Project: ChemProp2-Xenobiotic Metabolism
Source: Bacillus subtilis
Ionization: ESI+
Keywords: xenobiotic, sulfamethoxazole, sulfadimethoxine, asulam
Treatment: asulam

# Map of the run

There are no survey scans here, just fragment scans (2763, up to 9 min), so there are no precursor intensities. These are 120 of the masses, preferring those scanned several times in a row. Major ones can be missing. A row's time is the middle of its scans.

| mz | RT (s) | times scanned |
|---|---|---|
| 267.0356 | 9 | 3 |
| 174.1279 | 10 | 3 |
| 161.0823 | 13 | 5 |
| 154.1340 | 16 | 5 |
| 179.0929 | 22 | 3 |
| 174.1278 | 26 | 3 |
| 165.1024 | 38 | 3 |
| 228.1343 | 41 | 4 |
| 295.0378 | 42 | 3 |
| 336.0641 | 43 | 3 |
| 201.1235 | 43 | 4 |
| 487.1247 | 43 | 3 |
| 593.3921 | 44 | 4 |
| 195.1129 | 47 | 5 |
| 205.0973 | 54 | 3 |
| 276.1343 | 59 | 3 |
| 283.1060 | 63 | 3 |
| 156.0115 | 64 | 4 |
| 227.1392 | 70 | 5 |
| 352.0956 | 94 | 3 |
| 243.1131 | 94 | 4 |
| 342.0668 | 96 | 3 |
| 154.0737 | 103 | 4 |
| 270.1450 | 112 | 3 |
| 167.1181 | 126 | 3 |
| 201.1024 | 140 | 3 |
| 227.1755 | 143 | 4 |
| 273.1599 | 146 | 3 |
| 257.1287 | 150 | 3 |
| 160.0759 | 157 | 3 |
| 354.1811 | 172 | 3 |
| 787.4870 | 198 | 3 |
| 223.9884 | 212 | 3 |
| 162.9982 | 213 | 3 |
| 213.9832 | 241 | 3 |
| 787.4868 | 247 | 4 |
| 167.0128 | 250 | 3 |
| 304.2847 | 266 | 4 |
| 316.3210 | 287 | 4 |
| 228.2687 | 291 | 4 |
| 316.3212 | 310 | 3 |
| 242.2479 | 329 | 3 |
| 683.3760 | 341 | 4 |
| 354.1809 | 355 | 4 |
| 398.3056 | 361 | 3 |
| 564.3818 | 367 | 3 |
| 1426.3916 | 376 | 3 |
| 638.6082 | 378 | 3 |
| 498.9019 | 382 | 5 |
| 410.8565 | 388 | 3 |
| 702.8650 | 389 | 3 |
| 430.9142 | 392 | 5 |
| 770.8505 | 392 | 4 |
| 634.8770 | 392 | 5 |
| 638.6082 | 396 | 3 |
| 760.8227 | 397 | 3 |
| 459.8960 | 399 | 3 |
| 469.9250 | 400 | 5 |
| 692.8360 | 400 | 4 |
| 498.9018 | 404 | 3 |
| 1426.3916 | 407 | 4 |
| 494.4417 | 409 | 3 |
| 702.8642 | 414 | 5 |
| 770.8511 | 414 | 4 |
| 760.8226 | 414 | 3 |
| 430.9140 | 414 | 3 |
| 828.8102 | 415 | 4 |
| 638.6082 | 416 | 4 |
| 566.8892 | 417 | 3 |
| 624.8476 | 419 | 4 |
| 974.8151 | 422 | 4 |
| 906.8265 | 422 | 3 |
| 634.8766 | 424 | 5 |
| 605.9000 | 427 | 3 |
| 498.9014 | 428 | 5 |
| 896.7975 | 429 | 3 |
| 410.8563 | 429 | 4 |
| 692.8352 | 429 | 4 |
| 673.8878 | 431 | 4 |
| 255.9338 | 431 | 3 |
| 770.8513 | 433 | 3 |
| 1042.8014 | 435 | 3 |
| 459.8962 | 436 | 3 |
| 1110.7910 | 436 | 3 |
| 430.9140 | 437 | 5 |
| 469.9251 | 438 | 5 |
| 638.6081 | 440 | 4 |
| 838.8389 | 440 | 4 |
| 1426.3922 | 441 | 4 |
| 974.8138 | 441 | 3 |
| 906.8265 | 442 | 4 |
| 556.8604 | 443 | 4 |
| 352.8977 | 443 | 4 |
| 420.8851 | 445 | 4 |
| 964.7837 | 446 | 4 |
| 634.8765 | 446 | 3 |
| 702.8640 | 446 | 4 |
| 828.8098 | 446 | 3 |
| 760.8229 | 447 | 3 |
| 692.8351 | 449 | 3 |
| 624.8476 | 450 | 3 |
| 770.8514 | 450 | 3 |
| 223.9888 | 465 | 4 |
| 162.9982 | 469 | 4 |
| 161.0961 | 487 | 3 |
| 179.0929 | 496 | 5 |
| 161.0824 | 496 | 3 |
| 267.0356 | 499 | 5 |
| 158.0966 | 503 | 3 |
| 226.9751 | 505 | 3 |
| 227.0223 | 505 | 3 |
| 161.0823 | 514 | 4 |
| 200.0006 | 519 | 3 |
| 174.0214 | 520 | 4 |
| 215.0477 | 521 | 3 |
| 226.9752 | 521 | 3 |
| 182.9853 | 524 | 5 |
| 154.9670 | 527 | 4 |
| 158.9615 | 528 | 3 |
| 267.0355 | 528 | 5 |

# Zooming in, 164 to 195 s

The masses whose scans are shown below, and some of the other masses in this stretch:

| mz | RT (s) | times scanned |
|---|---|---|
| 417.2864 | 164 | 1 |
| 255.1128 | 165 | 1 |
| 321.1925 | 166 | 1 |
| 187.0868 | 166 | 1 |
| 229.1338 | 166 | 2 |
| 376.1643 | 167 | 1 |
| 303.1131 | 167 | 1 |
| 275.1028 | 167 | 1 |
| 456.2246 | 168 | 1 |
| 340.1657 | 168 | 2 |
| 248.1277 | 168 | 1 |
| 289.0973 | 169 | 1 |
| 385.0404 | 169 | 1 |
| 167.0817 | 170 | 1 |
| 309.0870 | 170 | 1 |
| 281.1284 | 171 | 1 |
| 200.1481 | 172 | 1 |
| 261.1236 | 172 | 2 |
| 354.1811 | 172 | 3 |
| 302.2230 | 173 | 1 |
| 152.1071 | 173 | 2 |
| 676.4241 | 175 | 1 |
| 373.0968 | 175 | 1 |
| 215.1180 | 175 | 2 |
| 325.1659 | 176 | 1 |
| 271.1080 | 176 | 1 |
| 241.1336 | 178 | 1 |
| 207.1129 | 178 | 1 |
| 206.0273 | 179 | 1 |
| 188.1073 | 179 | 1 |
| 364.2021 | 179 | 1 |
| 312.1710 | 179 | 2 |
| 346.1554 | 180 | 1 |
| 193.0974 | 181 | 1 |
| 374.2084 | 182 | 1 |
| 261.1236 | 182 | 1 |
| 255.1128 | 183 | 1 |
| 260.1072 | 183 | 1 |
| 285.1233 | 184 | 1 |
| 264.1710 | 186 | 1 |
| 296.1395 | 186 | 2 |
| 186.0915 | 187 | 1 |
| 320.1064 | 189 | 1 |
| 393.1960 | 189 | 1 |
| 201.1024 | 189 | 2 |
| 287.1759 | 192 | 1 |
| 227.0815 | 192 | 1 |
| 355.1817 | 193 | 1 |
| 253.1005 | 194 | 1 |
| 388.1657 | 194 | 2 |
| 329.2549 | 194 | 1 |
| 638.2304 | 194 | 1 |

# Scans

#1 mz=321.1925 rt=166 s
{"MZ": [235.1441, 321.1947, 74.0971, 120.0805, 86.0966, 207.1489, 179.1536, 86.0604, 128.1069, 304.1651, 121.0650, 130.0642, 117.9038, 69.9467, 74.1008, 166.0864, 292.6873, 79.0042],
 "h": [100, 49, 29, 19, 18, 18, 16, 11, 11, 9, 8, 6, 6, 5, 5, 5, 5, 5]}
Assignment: Tentative composition C16H25N4O3+. Another ion of the same compound would help confirm this. (p = 0.63).
Peaks:
321.1947 C16H25N4O3+ precursor
235.1441 C13H19N2O2+ (C3H6N2O lost)
207.1489 C12H19N2O+ (C4H6N2O2 lost)
179.1536 C11H19N2+ (C5H6N2O3 lost)
166.0864 C9H12NO2+ (C7H13N3O lost)
128.1069 C7H14NO+ (C9H11N3O2 lost)
121.0650 C8H9O+
120.0805 C8H10N+
86.0966 C5H12N+
86.0604 C4H8NO+
74.0971 C4H12N+

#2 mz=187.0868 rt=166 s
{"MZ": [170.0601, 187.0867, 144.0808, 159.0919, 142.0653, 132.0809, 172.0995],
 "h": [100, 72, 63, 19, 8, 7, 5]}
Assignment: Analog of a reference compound (c1coc(CNCCc2c[nH]c3ccccc23)c1); mass difference -54.0470, -C4H6. (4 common, 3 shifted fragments) Formula C11H10N2O, [M+H]+. The scaffold is a hypothesis.
Peaks:
187.0867 C11H11N2O+ precursor
170.0601 C11H8NO+ (NH3 lost)
159.0919 C10H11N2+ (CO lost)
144.0808 C10H10N+ (HNCO lost)
142.0653 C10H8N+ (CH3NO lost)
132.0809 C9H10N+ (C2HNO lost)

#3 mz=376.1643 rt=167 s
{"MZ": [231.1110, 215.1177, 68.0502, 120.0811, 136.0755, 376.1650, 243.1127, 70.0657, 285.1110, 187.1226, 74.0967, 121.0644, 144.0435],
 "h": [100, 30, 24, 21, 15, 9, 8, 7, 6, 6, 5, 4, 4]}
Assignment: Tentative composition C20H23N3NaO3+. Another ion of the same compound would help confirm this. (p = 0.83).
Peaks:
376.1650 C20H23N3NaO3+ precursor
243.1127 C14H15N2O2+ (C6H8NNaO lost)
231.1110 C11H16N2NaO2+ (C9H7NO lost)
215.1177 C13H15N2O+ (C7H8NNaO2 lost)
187.1226 C12H15N2+ (C8H8NNaO3 lost)
136.0755 C8H10NO+
121.0644 C8H9O+
120.0811 C8H10N+
74.0967 C4H12N+
70.0657 C4H8N+
68.0502 C4H6N+

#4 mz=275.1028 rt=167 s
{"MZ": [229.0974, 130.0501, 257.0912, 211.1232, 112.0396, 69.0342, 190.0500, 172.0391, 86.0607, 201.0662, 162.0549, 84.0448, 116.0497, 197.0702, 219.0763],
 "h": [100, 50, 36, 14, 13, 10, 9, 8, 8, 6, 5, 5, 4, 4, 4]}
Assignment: Likely formula C14H14N2O4 ([M+H]+, ion C14H15N2O4+). (p = 0.97).
Peaks:
229.0974 C13H13N2O2+ (CH2O2 lost)
219.0763 C11H11N2O3+ (C3H4O lost)
201.0662 C11H9N2O2+ (C3H6O2 lost)
190.0500 C10H8NO3+ (C4H7NO lost)
172.0391 C10H6NO2+ (C4H9NO2 lost)
162.0549 C9H8NO2+ (C5H7NO2 lost)
130.0501 C5H8NO3+ (C9H7NO lost)
116.0497 C8H6N+ (C6H9NO4 lost)
112.0396 C5H6NO2+ (C9H9NO2 lost)
86.0607 C4H8NO+ (C10H7NO3 lost)
84.0448 C4H6NO+ (C10H9NO3 lost)
69.0342 C4H5O+

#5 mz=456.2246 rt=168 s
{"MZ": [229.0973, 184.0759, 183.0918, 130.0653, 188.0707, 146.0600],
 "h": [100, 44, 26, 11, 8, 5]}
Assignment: Fragments with one fitting formula: 130.0653 C9H8N+.

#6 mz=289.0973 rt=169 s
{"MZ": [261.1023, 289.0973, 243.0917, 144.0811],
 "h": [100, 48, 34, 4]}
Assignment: Tentatively 1-phenyl-9H-pyrido[3,4-b]indole-3-carboxylic acid, O=C(O)c1cc2c([nH]c3ccccc32)c(-c2ccccc2)n1 (C18H12N2O2, [M+H]+). (p = 0.51).
Peaks:
289.0973 C18H13N2O2+ precursor
261.1023 C17H13N2O+ (CO lost)
243.0917 C17H11N2+ (CH2O2 lost)
Ranked candidates for C18H12N2O2 [M+H]+:
1-phenyl-9H-pyrido[3,4-b]indole-3-carboxylic acid, O=C(O)c1cc2c([nH]c3ccccc32)c(-c2ccccc2)n1: 51%
none of these: 49%

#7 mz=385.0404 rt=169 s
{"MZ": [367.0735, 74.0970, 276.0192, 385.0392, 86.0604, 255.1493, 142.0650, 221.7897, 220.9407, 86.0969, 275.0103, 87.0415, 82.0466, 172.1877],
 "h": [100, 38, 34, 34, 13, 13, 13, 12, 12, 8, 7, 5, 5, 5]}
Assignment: Fragments with one fitting formula: 142.0650 C10H8N+, 86.0969 C5H12N+, 86.0604 C4H8NO+, 74.0970 C4H12N+.

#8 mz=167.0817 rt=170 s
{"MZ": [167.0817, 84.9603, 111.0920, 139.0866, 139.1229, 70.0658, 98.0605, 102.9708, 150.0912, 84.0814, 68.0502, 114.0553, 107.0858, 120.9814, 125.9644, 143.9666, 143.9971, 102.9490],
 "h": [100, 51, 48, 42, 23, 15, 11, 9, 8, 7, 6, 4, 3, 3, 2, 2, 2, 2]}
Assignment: Tentative composition C8H11N2O2+. The call may need more than this one scan. (p = 0.83).
Peaks:
167.0817 C8H11N2O2+ precursor
139.0866 C7H11N2O+ (CO lost)
114.0553 C5H8NO2+ (C3H3N lost)
111.0920 C6H11N2+ (C2O2 lost)
98.0605 C5H8NO+ (C3H3NO lost)
84.0814 C5H10N+ (C3HNO2 lost)
70.0658 C4H8N+ (C4H3NO2 lost)
68.0502 C4H6N+ (C4H5NO2 lost)
Ranked candidates for C8H10N2O2 [M+H]+:
C=C1NC(=O)C2CCCN2C1=O: 21%
none of these: 79%

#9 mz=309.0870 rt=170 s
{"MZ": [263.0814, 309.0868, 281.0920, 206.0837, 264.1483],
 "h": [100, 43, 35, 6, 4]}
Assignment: Likely Flazin, O=C(O)c1cc2c([nH]c3ccccc32)c(-c2ccc(CO)o2)n1 (C17H12N2O4, [M+H]+). (p = 0.76).
Peaks:
309.0868 C17H13N2O4+ precursor
281.0920 C16H13N2O3+ (CO lost)
263.0814 C16H11N2O2+ (CH2O2 lost)
Ranked candidates for C17H12N2O4 [M+H]+:
Flazin, O=C(O)c1cc2c([nH]c3ccccc32)c(-c2ccc(CO)o2)n1: 76%
none of these: 24%

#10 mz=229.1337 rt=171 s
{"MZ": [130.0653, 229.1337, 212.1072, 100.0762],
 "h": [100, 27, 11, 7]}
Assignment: Ion formula C14H17N2O+; adduct and structure open. (p = 1.00). Class: Indoles and derivatives.
Peaks:
229.1337 C14H17N2O+ precursor
212.1072 C14H14NO+ (NH3 lost)
130.0653 C9H8N+ (C5H9NO lost)
100.0762 C5H10NO+ (C9H7N lost)

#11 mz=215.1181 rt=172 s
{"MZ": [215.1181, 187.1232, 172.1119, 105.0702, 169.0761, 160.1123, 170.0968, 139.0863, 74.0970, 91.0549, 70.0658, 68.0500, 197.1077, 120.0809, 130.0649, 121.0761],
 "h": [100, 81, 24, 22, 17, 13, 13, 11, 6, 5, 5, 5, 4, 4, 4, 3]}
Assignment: Ion formula C13H15N2O+; adduct and structure open. (p = 0.98).
Peaks:
215.1181 C13H15N2O+ precursor
197.1077 C13H13N2+ (H2O lost)
187.1232 C12H15N2+ (CO lost)
172.1119 C12H14N+ (HNCO lost)
170.0968 C12H12N+ (CH3NO lost)
169.0761 C11H9N2+ (C2H6O lost)
160.1123 C11H14N+ (C2HNO lost)
139.0863 C7H11N2O+ (C6H4 lost)
130.0649 C9H8N+ (C4H7NO lost)
121.0761 C7H9N2+ (C6H6O lost)
120.0809 C8H10N+ (C5H5NO lost)
105.0702 C8H9+ (C5H6N2O lost)
91.0549 C7H7+ (C6H8N2O lost)
70.0658 C4H8N+ (C9H7NO lost)
68.0500 C4H6N+ (C9H9NO lost)

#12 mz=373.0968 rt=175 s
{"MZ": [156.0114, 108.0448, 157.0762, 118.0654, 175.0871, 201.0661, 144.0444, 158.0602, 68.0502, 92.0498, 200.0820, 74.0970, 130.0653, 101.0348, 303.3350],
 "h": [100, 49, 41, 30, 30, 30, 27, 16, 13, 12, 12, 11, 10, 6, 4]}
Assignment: Likely formula C17H16N4O4S ([M+H]+, ion C17H17N4O4S+). (p = 0.98).
Peaks:
200.0820 C11H10N3O+ (C6H7NO3S lost)
175.0871 C10H11N2O+ (C7H6N2O3S lost)
158.0602 C10H8NO+
157.0762 C10H9N2+
156.0114 C6H6NO2S+
144.0444 C9H6NO+
130.0653 C9H8N+
118.0654 C8H8N+
108.0448 C6H6NO+
101.0348 C3H5N2O2+
92.0498 C6H6N+
68.0502 C4H6N+

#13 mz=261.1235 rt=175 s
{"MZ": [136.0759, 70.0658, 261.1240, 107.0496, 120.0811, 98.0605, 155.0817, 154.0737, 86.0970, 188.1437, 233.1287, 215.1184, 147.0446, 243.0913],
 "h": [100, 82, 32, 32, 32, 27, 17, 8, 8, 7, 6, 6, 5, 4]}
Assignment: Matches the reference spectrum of cyclo(tyrosyl-prolyl). Formula C14H16N2O3, ion [M+H]+, structure O=C1C(Cc2ccc(O)cc2)N=C(O)C2CCCN12.
Peaks:
261.1240 C14H17N2O3+ precursor
233.1287 C13H17N2O2+ (CO lost)
155.0817 C7H11N2O2+ (C7H6O lost)
147.0446 C9H7O2+ (C5H10N2O lost)
136.0759 C8H10NO+ tyrosine immonium
107.0496 C7H7O+ hydroxybenzyl
98.0605 C5H8NO+ (C9H9NO2 lost)
70.0658 C4H8N+ pyrrolinium (proline/pyrrolidine immonium)

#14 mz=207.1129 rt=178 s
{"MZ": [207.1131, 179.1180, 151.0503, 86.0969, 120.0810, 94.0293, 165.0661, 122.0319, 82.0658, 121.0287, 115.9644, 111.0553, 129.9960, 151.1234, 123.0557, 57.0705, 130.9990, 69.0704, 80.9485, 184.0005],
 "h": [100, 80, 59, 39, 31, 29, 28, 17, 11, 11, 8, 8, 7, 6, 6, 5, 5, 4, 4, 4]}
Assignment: Ion formula C11H15N2O2+; adduct and structure open. (p = 0.99).
Peaks:
207.1131 C11H15N2O2+ precursor
179.1180 C10H15N2O+ (CO lost)
165.0661 C8H9N2O2+ (C3H6 lost)
151.1234 C9H15N2+ (C2O2 lost)
151.0503 C7H7N2O2+ (C4H8 lost)
123.0557 C6H7N2O+ (C5H8O lost)
121.0287 C7H5O2+ (C4H10N2 lost)
120.0810 C8H10N+ (C3H5NO2 lost)
111.0553 C5H7N2O+ (C6H8O lost)
94.0293 C5H4NO+ (C6H11NO lost)
86.0969 C5H12N+ (C6H3NO2 lost)
82.0658 C5H8N+ (C6H7NO2 lost)
69.0704 C5H9+ (C6H6N2O2 lost)
57.0705 C4H9+ (C7H6N2O2 lost)
Ranked candidates for C11H14N2O2 [M+H]+:
CC(C)CC1NC(=O)c2cccn2C1=O: 39%
CCC(C)C1NC(=O)c2cccn2C1=O (in silico): 8%
none of these: 53%

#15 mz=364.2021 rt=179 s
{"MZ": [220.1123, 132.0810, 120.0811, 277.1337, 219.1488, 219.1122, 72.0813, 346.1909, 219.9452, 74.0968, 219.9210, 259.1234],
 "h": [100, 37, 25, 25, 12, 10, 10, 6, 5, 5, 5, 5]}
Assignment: Likely formula C22H25N3O2 ([M+H]+, ion C22H26N3O2+). (p = 0.86).
Peaks:
277.1337 C18H17N2O+ (C4H9NO lost)
259.1234 C18H15N2+ (C4H11NO2 lost)
220.1123 C16H14N+ (C6H12N2O2 lost)
219.1488 C13H19N2O+ (C9H7NO lost)
219.1122 C12H15N2O2+ (C10H11N lost)
132.0810 C9H10N+
120.0811 C8H10N+
74.0968 C4H12N+
72.0813 C4H10N+

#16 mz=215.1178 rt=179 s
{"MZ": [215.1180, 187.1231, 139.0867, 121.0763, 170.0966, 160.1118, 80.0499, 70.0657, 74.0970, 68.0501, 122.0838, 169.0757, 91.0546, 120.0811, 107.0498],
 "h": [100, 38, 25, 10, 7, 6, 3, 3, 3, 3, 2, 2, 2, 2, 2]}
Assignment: Ion formula C13H15N2O+; adduct and structure open. (p = 0.98).
Peaks:
215.1180 C13H15N2O+ precursor
187.1231 C12H15N2+ (CO lost)
170.0966 C12H12N+ (CH3NO lost)
169.0757 C11H9N2+ (C2H6O lost)
160.1118 C11H14N+ (C2HNO lost)
139.0867 C7H11N2O+ (C6H4 lost)
121.0763 C7H9N2+ (C6H6O lost)
120.0811 C8H10N+ (C5H5NO lost)
107.0498 C7H7O+ (C6H8N2 lost)
91.0546 C7H7+ (C6H8N2O lost)
80.0499 C5H6N+ (C8H9NO lost)
70.0657 C4H8N+ (C9H7NO lost)
68.0501 C4H6N+ (C9H9NO lost)

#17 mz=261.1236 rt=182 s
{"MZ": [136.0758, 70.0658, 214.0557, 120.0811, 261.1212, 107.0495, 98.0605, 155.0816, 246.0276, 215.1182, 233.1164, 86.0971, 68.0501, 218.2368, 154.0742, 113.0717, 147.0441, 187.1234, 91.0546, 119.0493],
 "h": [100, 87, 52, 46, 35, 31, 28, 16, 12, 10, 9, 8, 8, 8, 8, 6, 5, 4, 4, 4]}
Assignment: cyclo(tyrosyl-prolyl), O=C1NC(Cc2ccc(O)cc2)C(=O)N2CCCC12 or a close isomer (C14H16N2O3, [M+H]+). (p = 0.99). Class: Carboxylic acids and derivatives.
Peaks:
261.1212 C14H17N2O3+ precursor
215.1182 C13H15N2O+ (CH2O2 lost)
187.1234 C12H15N2+ (C2H2O3 lost)
155.0816 C7H11N2O2+ (C7H6O lost)
147.0441 C9H7O2+ (C5H10N2O lost)
136.0758 C8H10NO+ (C6H7NO2 lost)
120.0811 C8H10N+ (C6H7NO3 lost)
119.0493 C8H7O+ (C6H10N2O2 lost)
113.0717 C5H9N2O+ (C9H8O2 lost)
107.0495 C7H7O+ (C7H10N2O2 lost)
98.0605 C5H8NO+ (C9H9NO2 lost)
91.0546 C7H7+ (C7H10N2O3 lost)
86.0971 C5H12N+ (C9H5NO3 lost)
70.0658 C4H8N+ (C10H9NO3 lost)
68.0501 C4H6N+ (C10H11NO3 lost)

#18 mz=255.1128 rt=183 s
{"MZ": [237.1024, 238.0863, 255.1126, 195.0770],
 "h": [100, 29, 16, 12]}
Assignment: Ion formula C15H15N2O2+; adduct and structure open. (p = 1.00).
Peaks:
255.1126 C15H15N2O2+ precursor
238.0863 C15H12NO2+ (NH3 lost)
237.1024 C15H13N2O+ (H2O lost)
Ranked candidates for C15H14N2O2 [M+H]+:
2-(3-aminopropyl)benzo[de]isoquinoline-1,3-dione, NCCCN1C(=O)c2cccc3cccc(c23)C1=O: 7%
3-[2-(1H-indol-3-yl)-2-oxoethylidene]piperidin-2-one, O=C1NCCCC1=CC(=O)c1c[nH]c2ccccc12: 6%
none of these: 87%

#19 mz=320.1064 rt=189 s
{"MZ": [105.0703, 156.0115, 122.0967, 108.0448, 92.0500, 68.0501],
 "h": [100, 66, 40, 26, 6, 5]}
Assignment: Likely formula C15H17N3O3S ([M+H]+, ion C15H18N3O3S+). (p = 1.00). Class: Benzene and substituted derivatives.
Peaks:
156.0115 C6H6NO2S+ (C9H12N2O lost)
122.0967 C8H12N+ (C7H6N2O3S lost)
108.0448 C6H6NO+
105.0703 C8H9+
92.0500 C6H6N+
68.0501 C4H6N+
Ranked candidates for C15H17N3O3S [M+H]+:
Nc1ccc(S(=O)(=O)NC(=O)NCCc2ccccc2)cc1 (in silico): 23%
none of these: 77%

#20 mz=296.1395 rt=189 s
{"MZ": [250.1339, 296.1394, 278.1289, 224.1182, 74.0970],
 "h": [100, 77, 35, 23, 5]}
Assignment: Likely formula C17H17N3O2 ([M+H]+, ion C17H18N3O2+). (p = 0.74).
Peaks:
296.1394 C17H18N3O2+ precursor
278.1289 C17H16N3O+ (H2O lost)
250.1339 C16H16N3+ (CH2O2 lost)
224.1182 C14H14N3+ (C3H4O2 lost)

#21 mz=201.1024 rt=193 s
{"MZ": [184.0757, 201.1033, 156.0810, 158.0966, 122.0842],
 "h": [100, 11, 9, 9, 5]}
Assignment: Formula only (level 4): C12H12N2O, [M+H]+.
Peaks:
201.1033 C12H13N2O+ precursor
184.0757 C12H10NO+ (NH3 lost)
158.0966 C11H12N+ (HNCO lost)
156.0810 C11H10N+ (CH3NO lost)

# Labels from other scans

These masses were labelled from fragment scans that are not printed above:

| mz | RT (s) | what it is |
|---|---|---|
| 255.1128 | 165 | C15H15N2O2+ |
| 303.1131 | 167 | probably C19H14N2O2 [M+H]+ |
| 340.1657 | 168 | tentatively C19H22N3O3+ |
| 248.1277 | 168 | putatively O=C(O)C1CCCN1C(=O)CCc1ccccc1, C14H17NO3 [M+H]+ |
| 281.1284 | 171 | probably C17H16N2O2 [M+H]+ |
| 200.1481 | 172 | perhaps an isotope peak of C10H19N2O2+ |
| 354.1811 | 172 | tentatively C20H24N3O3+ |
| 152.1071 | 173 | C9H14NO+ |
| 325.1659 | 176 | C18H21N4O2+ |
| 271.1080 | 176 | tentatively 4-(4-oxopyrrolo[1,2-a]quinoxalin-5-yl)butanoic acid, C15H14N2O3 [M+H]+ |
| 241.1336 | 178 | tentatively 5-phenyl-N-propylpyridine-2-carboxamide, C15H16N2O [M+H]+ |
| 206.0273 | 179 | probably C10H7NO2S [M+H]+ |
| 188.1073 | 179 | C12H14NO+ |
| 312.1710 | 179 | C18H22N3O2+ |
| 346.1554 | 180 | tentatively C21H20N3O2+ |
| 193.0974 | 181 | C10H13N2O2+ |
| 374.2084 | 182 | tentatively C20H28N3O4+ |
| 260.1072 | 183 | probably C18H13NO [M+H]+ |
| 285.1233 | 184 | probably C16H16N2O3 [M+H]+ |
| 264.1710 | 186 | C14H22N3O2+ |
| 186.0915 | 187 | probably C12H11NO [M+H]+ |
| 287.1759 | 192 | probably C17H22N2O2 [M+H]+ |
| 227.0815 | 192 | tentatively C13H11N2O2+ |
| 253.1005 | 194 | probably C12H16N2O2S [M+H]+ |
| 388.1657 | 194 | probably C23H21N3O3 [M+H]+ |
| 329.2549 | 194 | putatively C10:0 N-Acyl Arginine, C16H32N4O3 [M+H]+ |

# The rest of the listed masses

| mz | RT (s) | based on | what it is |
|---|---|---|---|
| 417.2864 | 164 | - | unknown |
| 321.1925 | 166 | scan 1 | tentatively C16H25N4O3+ |
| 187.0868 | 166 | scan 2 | probably C11H10N2O [M+H]+ |
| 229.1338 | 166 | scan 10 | C14H17N2O+ |
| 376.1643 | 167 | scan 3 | tentatively C20H23N3NaO3+ |
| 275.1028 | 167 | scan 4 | probably C14H14N2O4 [M+H]+ |
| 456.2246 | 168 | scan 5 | unknown |
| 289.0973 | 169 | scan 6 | tentatively 1-phenyl-9H-pyrido[3,4-b]indole-3-carboxylic acid, C18H12N2O2 [M+H]+ |
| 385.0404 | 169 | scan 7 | unknown |
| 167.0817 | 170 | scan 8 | tentatively C8H11N2O2+ |
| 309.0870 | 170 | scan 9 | likely Flazin, C17H12N2O4 [M+H]+ |
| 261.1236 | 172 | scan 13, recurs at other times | putatively cyclo(tyrosyl-prolyl), C14H16N2O3 [M+H]+ (perhaps background, or a peak's tail) |
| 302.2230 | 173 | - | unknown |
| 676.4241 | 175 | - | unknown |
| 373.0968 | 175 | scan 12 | probably C17H16N4O4S [M+H]+ |
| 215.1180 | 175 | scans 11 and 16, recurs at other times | C13H15N2O+ (perhaps background, or a peak's tail) |
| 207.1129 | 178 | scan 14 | C11H15N2O2+ |
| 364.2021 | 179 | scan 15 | probably C22H25N3O2 [M+H]+ |
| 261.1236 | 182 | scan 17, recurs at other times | cyclo(tyrosyl-prolyl) or an isomer, C14H16N2O3 [M+H]+ (perhaps background, or a peak's tail) |
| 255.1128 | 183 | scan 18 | C15H15N2O2+ |
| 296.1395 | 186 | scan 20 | probably C17H17N3O2 [M+H]+ |
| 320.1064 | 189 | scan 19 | probably C15H17N3O3S [M+H]+ |
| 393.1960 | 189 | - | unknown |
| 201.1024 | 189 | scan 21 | probably C12H12N2O [M+H]+ |
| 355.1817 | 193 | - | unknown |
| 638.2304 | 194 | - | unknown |